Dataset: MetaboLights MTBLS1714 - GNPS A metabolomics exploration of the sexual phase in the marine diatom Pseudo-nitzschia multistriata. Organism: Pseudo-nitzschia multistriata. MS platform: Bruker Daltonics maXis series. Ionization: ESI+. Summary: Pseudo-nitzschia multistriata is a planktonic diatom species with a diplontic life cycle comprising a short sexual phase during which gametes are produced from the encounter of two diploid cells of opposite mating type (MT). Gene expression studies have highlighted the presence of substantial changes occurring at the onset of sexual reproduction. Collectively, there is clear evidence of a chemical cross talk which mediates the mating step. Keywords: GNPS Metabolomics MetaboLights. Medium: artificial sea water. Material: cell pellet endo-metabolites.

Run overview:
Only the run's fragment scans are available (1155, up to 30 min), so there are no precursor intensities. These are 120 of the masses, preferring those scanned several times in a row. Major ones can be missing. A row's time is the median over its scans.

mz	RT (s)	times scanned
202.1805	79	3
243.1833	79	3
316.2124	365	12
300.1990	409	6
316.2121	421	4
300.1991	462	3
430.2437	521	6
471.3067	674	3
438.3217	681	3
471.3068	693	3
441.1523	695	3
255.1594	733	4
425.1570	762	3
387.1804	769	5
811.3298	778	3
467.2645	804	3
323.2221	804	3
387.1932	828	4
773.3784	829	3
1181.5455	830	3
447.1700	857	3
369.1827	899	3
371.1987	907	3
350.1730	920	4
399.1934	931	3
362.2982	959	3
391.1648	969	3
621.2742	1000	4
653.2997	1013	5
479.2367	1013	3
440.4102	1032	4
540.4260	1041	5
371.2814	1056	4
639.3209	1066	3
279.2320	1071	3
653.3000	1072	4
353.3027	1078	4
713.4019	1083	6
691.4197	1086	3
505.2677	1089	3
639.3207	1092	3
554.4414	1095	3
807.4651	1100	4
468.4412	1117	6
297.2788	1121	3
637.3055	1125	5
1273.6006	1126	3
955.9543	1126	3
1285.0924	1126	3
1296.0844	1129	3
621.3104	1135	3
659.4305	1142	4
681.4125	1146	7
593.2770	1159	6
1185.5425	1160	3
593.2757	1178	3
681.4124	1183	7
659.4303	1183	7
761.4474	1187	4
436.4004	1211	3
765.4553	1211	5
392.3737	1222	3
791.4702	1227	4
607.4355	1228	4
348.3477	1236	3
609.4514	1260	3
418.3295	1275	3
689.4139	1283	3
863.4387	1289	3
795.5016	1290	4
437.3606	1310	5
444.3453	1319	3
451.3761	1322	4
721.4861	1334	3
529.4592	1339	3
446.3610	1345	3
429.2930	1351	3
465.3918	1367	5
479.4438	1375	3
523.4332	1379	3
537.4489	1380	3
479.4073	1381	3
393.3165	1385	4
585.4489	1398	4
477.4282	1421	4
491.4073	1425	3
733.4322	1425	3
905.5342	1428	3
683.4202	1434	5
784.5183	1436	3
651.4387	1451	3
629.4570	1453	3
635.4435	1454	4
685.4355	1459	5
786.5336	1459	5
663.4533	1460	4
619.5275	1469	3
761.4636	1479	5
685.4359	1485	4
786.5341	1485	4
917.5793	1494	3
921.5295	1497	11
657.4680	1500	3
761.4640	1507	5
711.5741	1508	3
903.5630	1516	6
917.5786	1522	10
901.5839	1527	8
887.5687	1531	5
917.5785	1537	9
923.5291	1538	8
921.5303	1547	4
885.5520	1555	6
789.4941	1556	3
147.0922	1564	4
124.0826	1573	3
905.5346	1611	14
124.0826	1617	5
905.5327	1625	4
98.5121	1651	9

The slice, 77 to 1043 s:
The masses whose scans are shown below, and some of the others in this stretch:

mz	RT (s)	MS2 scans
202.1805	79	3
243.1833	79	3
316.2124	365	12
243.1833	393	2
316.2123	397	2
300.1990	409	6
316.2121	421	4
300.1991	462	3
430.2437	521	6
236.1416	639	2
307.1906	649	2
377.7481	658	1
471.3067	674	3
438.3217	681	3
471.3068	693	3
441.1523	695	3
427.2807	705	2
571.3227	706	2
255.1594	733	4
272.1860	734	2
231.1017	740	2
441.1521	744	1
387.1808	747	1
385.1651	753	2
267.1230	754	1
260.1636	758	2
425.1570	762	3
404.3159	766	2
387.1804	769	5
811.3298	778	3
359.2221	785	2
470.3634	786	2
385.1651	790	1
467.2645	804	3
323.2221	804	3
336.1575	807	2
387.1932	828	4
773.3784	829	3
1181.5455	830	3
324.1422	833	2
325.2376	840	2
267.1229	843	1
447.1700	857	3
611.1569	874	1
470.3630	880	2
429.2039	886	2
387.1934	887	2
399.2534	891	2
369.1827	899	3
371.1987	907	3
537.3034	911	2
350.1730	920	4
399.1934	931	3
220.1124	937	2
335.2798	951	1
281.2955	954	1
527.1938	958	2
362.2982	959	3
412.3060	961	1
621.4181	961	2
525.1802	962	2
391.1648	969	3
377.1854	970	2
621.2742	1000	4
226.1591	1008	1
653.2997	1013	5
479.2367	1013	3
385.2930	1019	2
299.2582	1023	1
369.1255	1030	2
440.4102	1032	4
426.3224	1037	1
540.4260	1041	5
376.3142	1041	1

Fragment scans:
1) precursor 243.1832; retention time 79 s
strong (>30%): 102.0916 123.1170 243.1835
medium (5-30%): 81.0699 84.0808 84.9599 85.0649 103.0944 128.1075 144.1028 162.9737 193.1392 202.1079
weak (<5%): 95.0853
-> Fragments with one fitting formula: 128.1075 C7H14NO+, 123.1170 C9H15+, 102.0916 C5H12NO+, 84.0808 C5H10N+, 81.0699 C6H9+. No formula scored well. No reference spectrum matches.

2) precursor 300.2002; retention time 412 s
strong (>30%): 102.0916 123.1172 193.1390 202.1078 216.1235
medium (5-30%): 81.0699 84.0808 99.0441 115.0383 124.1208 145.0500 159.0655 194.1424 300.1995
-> Fragments with one fitting formula: 123.1172 C9H15+, 102.0916 C5H12NO+, 99.0441 C5H7O2+, 84.0808 C5H10N+, 81.0699 C6H9+. No formula scored well. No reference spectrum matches.

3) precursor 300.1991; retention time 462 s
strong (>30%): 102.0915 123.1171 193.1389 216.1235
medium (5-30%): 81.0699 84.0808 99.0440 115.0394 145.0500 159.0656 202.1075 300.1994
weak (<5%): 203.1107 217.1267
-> Fragments with one fitting formula: 123.1171 C9H15+, 102.0915 C5H12NO+, 99.0440 C5H7O2+, 84.0808 C5H10N+, 81.0699 C6H9+. No formula scored well. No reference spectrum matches.

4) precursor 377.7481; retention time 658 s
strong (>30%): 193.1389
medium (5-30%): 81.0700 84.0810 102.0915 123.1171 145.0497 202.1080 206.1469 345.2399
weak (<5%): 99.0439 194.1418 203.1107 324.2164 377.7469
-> Fragments with one fitting formula: 145.0497 C6H9O4+, 123.1171 C9H15+, 102.0915 C5H12NO+, 84.0810 C5H10N+, 81.0700 C6H9+. No formula scored well. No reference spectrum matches.

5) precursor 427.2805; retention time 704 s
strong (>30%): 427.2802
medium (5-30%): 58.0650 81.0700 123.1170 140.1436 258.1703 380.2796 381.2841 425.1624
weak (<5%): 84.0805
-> Tentative composition C22H39N2O6+.
Peaks: 427.2802 C22H39N2O6+ (precursor); 258.1703 C13H24NO4+; 140.1436 C9H18N+; 123.1170 C9H15+; 84.0805 C5H10N+; 81.0700 C6H9+; 58.0650 C3H8N+

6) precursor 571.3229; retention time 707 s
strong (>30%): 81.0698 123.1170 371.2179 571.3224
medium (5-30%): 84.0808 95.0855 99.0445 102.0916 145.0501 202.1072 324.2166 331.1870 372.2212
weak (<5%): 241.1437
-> Fragments with one fitting formula: 145.0501 C6H9O4+, 123.1170 C9H15+, 102.0916 C5H12NO+, 99.0445 C5H7O2+, 95.0855 C7H11+, 84.0808 C5H10N+, 81.0698 C6H9+. No formula scored well. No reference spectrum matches.

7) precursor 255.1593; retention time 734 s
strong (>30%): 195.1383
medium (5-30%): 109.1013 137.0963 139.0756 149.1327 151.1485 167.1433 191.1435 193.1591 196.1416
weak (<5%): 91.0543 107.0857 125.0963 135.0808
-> The ion is C14H23O4+.
Peaks: 195.1383 C12H19O2+; 193.1591 C13H21O+; 191.1435 C13H19O+; 167.1433 C11H19O+; 151.1485 C11H19+; 149.1327 C11H17+; 139.0756 C8H11O2+; 137.0963 C9H13O+; 135.0808 C9H11O+; 125.0963 C8H13O+; 109.1013 C8H13+; 107.0857 C8H11+; 91.0543 C7H7+

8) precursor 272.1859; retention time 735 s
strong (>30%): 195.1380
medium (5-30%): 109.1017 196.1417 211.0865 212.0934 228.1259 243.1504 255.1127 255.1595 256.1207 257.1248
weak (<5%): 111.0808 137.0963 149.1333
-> Likely formula C14H22O4 ([M+NH4]+, ion C14H26NO4+).
Structure candidates for C14H22O4 [M+NH4]+, most likely first: 0.16 CCC1(C(C)C)OC(=O)C(=C(C)OC(C)=O)C1C; 0.06 CC(C)(C)CC(C)(C)C1=CC(=O)OC1CC(=O)O; 0.05 CCC1(CC)OC(=O)C(=C(C)OC(C)=O)C1(C)C; 0.73 something else
Peaks: 255.1595 C14H23O4+; 195.1380 C12H19O2+; 149.1333 C11H17+; 137.0963 C9H13O+; 111.0808 C7H11O+; 109.1017 C8H13+

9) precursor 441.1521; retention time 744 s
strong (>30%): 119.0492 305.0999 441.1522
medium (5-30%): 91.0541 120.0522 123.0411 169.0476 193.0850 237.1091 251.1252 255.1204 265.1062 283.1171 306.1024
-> Likely formula C22H26O8 ([M+Na]+, ion C22H26NaO8+).
Peaks: 441.1522 C22H26NaO8+ (precursor); 305.0999 C14H18NaO6+; 283.1171 C14H19O6+; 255.1204 C11H20NaO5+; 251.1252 C12H20NaO4+; 237.1091 C11H18NaO4+; 169.0476 C6H10NaO4+; 123.0411 C5H8NaO2+; 119.0492 C8H7O+; 91.0541 C7H7+

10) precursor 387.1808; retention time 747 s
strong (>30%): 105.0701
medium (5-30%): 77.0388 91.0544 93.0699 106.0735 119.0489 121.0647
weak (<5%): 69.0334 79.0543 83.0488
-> The ion is C22H27O6+.
Peaks: 121.0647 C8H9O+; 119.0489 C8H7O+; 105.0701 C8H9+; 93.0699 C7H9+; 91.0544 C7H7+; 79.0543 C6H7+; 77.0388 C6H5+

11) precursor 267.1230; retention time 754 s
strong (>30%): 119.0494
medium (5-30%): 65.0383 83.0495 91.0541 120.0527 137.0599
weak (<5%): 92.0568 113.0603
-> Likely formula C14H18O5 ([M+H]+, ion C14H19O5+).
Peaks: 137.0599 C8H9O2+; 119.0494 C8H7O+; 91.0541 C7H7+; 83.0495 C5H7O+; 65.0383 C5H5+

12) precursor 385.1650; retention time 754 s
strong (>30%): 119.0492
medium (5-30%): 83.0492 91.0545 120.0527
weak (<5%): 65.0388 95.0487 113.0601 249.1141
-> Likely formula C22H24O6 ([M+H]+, ion C22H25O6+).
Peaks: 119.0492 C8H7O+; 113.0601 C6H9O2+; 91.0545 C7H7+; 83.0492 C5H7O+

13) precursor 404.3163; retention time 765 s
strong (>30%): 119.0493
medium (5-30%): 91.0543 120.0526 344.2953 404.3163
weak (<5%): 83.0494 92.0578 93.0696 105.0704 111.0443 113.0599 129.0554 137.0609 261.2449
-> The ion is C25H42NO3+.
Peaks: 404.3163 C25H42NO3+ (precursor); 344.2953 C23H38NO+; 119.0493 C8H7O+; 91.0543 C7H7+

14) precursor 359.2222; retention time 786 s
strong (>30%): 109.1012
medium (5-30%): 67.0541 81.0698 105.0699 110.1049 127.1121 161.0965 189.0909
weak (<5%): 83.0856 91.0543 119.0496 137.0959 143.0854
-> The ion is C22H31O4+.
Peaks: 189.0909 C12H13O2+; 161.0965 C11H13O+; 137.0959 C9H13O+; 127.1121 C8H15O+; 119.0496 C8H7O+; 109.1012 C8H13+; 105.0699 C8H9+; 91.0543 C7H7+; 83.0856 C6H11+; 81.0698 C6H9+; 67.0541 C5H7+

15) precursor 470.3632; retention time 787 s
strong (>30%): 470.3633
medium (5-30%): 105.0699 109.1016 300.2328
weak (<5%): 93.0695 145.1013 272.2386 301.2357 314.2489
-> The ion is C30H48NO3+.
Structure candidates for C30H47NO3 [M+H]+, most likely first: 0.10 CC(C)C1CCC2(C)C3CCC45CCCC4C2(CCC2C4(C)CCC(O)C2(C)C(=O)O4)C1N5C3; 0.03 CC(C)C1CCC2(C)C3CCC45CCCC4C2(CCC2C4(C)CCCC2(C)C(=O)O4)C1N5C3O (in silico); 0.87 something else
Peaks: 470.3633 C30H48NO3+ (precursor); 314.2489 C21H32NO+; 300.2328 C20H30NO+; 272.2386 C19H30N+; 145.1013 C11H13+; 109.1016 C8H13+; 105.0699 C8H9+; 93.0695 C7H9+

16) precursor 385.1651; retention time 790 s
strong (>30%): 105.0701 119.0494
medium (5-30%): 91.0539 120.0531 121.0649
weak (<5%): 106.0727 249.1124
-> The ion is C22H25O6+.
Peaks: 121.0649 C8H9O+; 119.0494 C8H7O+; 105.0701 C8H9+; 91.0539 C7H7+

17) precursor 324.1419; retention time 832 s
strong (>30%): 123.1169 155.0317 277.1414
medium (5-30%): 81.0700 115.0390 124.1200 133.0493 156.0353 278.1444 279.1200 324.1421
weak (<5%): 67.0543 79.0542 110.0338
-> Likely formula C14H23NO6 ([M+Na]+, ion C14H23NNaO6+). Likely class: Fatty Acyls.
Peaks: 324.1421 C14H23NNaO6+ (precursor); 279.1200 C13H20NaO5+; 155.0317 C5H8NaO4+; 133.0493 C5H9O4+; 123.1169 C9H15+; 115.0390 C5H7O3+; 81.0700 C6H9+; 79.0542 C6H7+

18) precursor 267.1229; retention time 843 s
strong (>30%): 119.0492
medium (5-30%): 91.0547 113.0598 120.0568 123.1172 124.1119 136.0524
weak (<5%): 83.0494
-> Likely formula C14H18O5 ([M+H]+, ion C14H19O5+).
Peaks: 123.1172 C9H15+; 120.0568 C8H8O+•; 119.0492 C8H7O+; 113.0598 C6H9O2+; 91.0547 C7H7+; 83.0494 C5H7O+

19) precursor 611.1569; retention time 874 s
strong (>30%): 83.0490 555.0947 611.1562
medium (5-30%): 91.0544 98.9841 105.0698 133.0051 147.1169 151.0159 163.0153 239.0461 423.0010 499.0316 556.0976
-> Mass differences fit C4H8 to 555.0947. Fragments with one fitting formula: 147.1169 C11H15+, 105.0698 C8H9+, 91.0544 C7H7+, 83.0490 C5H7O+. No formula scored well. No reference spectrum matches.

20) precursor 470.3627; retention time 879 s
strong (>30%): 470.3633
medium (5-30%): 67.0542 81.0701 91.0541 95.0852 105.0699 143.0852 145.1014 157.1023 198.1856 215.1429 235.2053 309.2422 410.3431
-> Tentative composition C30H48NO3+.
Peaks: 470.3633 C30H48NO3+ (precursor); 410.3431 C28H44NO+; 309.2422 C19H33O3+; 235.2053 C16H27O+; 215.1429 C15H19O+; 198.1856 C12H24NO+; 157.1023 C12H13+; 145.1014 C11H13+; 143.0852 C11H11+; 105.0699 C8H9+; 95.0852 C7H11+; 91.0541 C7H7+; 81.0701 C6H9+; 67.0542 C5H7+

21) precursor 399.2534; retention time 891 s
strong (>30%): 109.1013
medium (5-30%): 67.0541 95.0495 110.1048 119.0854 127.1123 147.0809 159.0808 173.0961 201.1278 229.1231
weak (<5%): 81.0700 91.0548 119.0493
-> Likely formula C25H34O4 ([M+H]+, ion C25H35O4+). Likely class: Prenol lipids.
Peaks: 229.1231 C15H17O2+; 201.1278 C14H17O+; 173.0961 C12H13O+; 159.0808 C11H11O+; 147.0809 C10H11O+; 127.1123 C8H15O+; 119.0854 C9H11+; 109.1013 C8H13+; 95.0495 C6H7O+; 91.0548 C7H7+; 67.0541 C5H7+

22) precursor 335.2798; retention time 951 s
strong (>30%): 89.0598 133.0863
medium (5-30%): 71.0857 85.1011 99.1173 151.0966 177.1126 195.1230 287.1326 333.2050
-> Likely formula C18H38O5 ([M+H]+, ion C18H39O5+). Likely class: Organooxygen compounds.
Structure candidates for C18H38O5 [M+H]+, most likely first: 0.44 2-[2-[2-(2-decoxyethoxy)ethoxy]ethoxy]ethanol, CCCCCCCCCCOCCOCCOCCOCCO; 0.04 2-[2-[2-[2-(8-methylnonoxy)ethoxy]ethoxy]ethoxy]ethanol, CC(C)CCCCCCCOCCOCCOCCOCCO; 0.03 2-[2-[2-[2-(3-methylnonoxy)ethoxy]ethoxy]ethoxy]ethanol, CCCCCCC(C)CCOCCOCCOCCOCCO; 0.49 something else
Peaks: 195.1230 C8H19O5+; 151.0966 C6H15O4+; 99.1173 C7H15+; 85.1011 C6H13+; 71.0857 C5H11+

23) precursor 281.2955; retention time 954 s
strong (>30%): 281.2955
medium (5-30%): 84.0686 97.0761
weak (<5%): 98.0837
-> Likely formula C18H36N2 ([M+H]+, ion C18H37N2+).
Structure candidates for C18H36N2 [M+H]+, most likely first: 0.48 2-pentadecyl-4,5-dihydro-1H-imidazole, CCCCCCCCCCCCCCCC1=NCCN1; 0.52 something else
Peaks: 281.2955 C18H37N2+ (precursor); 97.0761 C5H9N2+

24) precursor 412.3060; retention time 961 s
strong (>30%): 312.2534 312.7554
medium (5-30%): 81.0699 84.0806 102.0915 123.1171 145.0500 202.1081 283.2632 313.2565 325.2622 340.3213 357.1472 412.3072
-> Tentative composition C23H42NO5+.
Peaks: 412.3072 C23H42NO5+ (precursor); 340.3213 C21H42NO2+; 312.2534 C18H34NO3+; 283.2632 C18H35O2+; 202.1081 C9H16NO4+; 145.0500 C6H9O4+; 123.1171 C9H15+; 102.0915 C5H12NO+; 84.0806 C5H10N+; 81.0699 C6H9+

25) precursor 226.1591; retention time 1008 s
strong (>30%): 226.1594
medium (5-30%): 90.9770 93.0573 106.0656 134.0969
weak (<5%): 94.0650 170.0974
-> The ion is C16H20N+.
Peaks: 226.1594 C16H20N+ (precursor); 170.0974 C12H12N+; 134.0969 C9H12N+; 106.0656 C7H8N+; 94.0650 C6H8N+; 93.0573 C6H7N+•

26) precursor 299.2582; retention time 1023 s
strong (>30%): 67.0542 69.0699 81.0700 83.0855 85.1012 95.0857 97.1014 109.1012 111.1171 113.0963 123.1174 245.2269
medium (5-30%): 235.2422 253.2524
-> The ion is C18H35O3+.
Peaks: 253.2524 C17H33O+; 245.2269 C18H29+; 235.2422 C17H31+; 123.1174 C9H15+; 113.0963 C7H13O+; 111.1171 C8H15+; 109.1012 C8H13+; 97.1014 C7H13+; 95.0857 C7H11+; 85.1012 C6H13+; 83.0855 C6H11+; 81.0700 C6H9+; 69.0699 C5H9+; 67.0542 C5H7+

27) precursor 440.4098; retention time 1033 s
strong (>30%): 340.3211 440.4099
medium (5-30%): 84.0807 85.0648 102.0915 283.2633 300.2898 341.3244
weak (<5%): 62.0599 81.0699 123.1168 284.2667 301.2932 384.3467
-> Likely formula C27H53NO3 ([M+H]+, ion C27H54NO3+).
Structure candidates for C27H53NO3 [M+H]+, most likely first: 0.20 CCCCCCCCCCCCCCCC(=O)OCCN1C(C)(C)CC(O)CC1(C)C (in silico); 0.80 something else
Peaks: 440.4099 C27H54NO3+ (precursor); 340.3211 C21H42NO2+; 300.2898 C18H38NO2+; 283.2633 C18H35O2+; 102.0915 C5H12NO+; 85.0648 C5H9O+; 84.0807 C5H10N+; 81.0699 C6H9+

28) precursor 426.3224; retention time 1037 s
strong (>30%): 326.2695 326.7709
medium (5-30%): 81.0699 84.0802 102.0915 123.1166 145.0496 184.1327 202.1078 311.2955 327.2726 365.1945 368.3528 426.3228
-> Tentative composition C24H44NO5+.
Peaks: 426.3228 C24H44NO5+ (precursor); 326.2695 C19H36NO3+; 311.2955 C20H39O2+; 202.1078 C9H16NO4+; 184.1327 C10H18NO2+; 145.0496 C6H9O4+; 123.1166 C9H15+; 102.0915 C5H12NO+; 84.0802 C5H10N+; 81.0699 C6H9+

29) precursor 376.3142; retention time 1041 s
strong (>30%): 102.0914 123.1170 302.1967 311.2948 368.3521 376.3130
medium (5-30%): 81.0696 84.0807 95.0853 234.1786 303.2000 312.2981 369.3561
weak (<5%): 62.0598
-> Fragments with one fitting formula: 123.1170 C9H15+, 102.0914 C5H12NO+, 95.0853 C7H11+, 84.0807 C5H10N+, 81.0696 C6H9+. No formula scored well. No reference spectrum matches.

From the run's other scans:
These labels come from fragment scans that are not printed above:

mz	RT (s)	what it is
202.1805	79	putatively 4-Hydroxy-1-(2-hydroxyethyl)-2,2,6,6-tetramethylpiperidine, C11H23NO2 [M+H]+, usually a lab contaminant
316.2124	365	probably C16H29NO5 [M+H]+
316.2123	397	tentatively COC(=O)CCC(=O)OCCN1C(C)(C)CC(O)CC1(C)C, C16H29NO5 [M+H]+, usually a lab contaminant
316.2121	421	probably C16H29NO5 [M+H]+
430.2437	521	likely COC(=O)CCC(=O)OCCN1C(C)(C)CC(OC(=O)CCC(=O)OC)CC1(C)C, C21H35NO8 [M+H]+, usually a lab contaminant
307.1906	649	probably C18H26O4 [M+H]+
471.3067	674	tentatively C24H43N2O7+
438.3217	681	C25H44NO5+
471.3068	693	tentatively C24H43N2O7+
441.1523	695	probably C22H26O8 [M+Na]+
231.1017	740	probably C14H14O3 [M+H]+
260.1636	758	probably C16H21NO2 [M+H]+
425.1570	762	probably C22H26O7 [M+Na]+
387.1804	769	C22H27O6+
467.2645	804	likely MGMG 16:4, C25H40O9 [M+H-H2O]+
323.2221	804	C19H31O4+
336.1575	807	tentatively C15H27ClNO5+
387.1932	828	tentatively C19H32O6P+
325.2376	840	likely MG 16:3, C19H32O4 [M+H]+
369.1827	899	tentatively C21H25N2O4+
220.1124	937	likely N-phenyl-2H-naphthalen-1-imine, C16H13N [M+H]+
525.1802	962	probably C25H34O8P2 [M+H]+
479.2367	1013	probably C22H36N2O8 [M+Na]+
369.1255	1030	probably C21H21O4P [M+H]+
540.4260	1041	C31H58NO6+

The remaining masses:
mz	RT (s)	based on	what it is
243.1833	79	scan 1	no label
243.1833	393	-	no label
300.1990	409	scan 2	no label
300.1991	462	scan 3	no label
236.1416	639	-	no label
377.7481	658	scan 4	no label
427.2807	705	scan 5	tentatively C22H39N2O6+
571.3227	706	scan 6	no label
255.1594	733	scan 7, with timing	probably [M+H]+ of the molecule that gives 272.1860 (C14H22O4)
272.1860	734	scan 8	probably C14H22O4 [M+NH4]+
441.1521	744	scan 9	probably C22H26O8 [M+Na]+
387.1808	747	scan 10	C22H27O6+
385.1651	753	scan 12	probably C22H24O6 [M+H]+
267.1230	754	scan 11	probably C14H18O5 [M+H]+
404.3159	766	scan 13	C25H42NO3+
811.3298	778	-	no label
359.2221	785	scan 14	C22H31O4+
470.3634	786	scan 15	C30H48NO3+
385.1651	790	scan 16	C22H25O6+
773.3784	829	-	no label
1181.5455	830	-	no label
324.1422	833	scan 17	probably C14H23NO6 [M+Na]+
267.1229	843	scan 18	probably C14H18O5 [M+H]+
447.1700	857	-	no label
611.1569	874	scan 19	no label
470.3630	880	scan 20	tentatively C30H48NO3+
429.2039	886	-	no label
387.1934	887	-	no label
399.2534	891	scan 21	probably C25H34O4 [M+H]+
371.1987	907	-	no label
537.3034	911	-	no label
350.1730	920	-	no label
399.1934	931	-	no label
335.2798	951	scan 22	probably C18H38O5 [M+H]+
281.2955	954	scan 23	probably C18H36N2 [M+H]+
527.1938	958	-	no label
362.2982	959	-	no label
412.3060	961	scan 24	tentatively C23H42NO5+
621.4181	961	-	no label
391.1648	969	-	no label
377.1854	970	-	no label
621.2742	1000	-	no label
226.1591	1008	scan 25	C16H20N+
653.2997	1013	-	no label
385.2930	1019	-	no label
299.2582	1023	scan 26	C18H35O3+
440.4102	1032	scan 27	probably C27H53NO3 [M+H]+
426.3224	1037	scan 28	tentatively C24H44NO5+
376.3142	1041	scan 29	no label

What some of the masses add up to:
- At 734 s, 2 masses probably come from one molecule, C14H22O4: 272.1860 [M+NH4]+ and 255.1594 [M+H]+.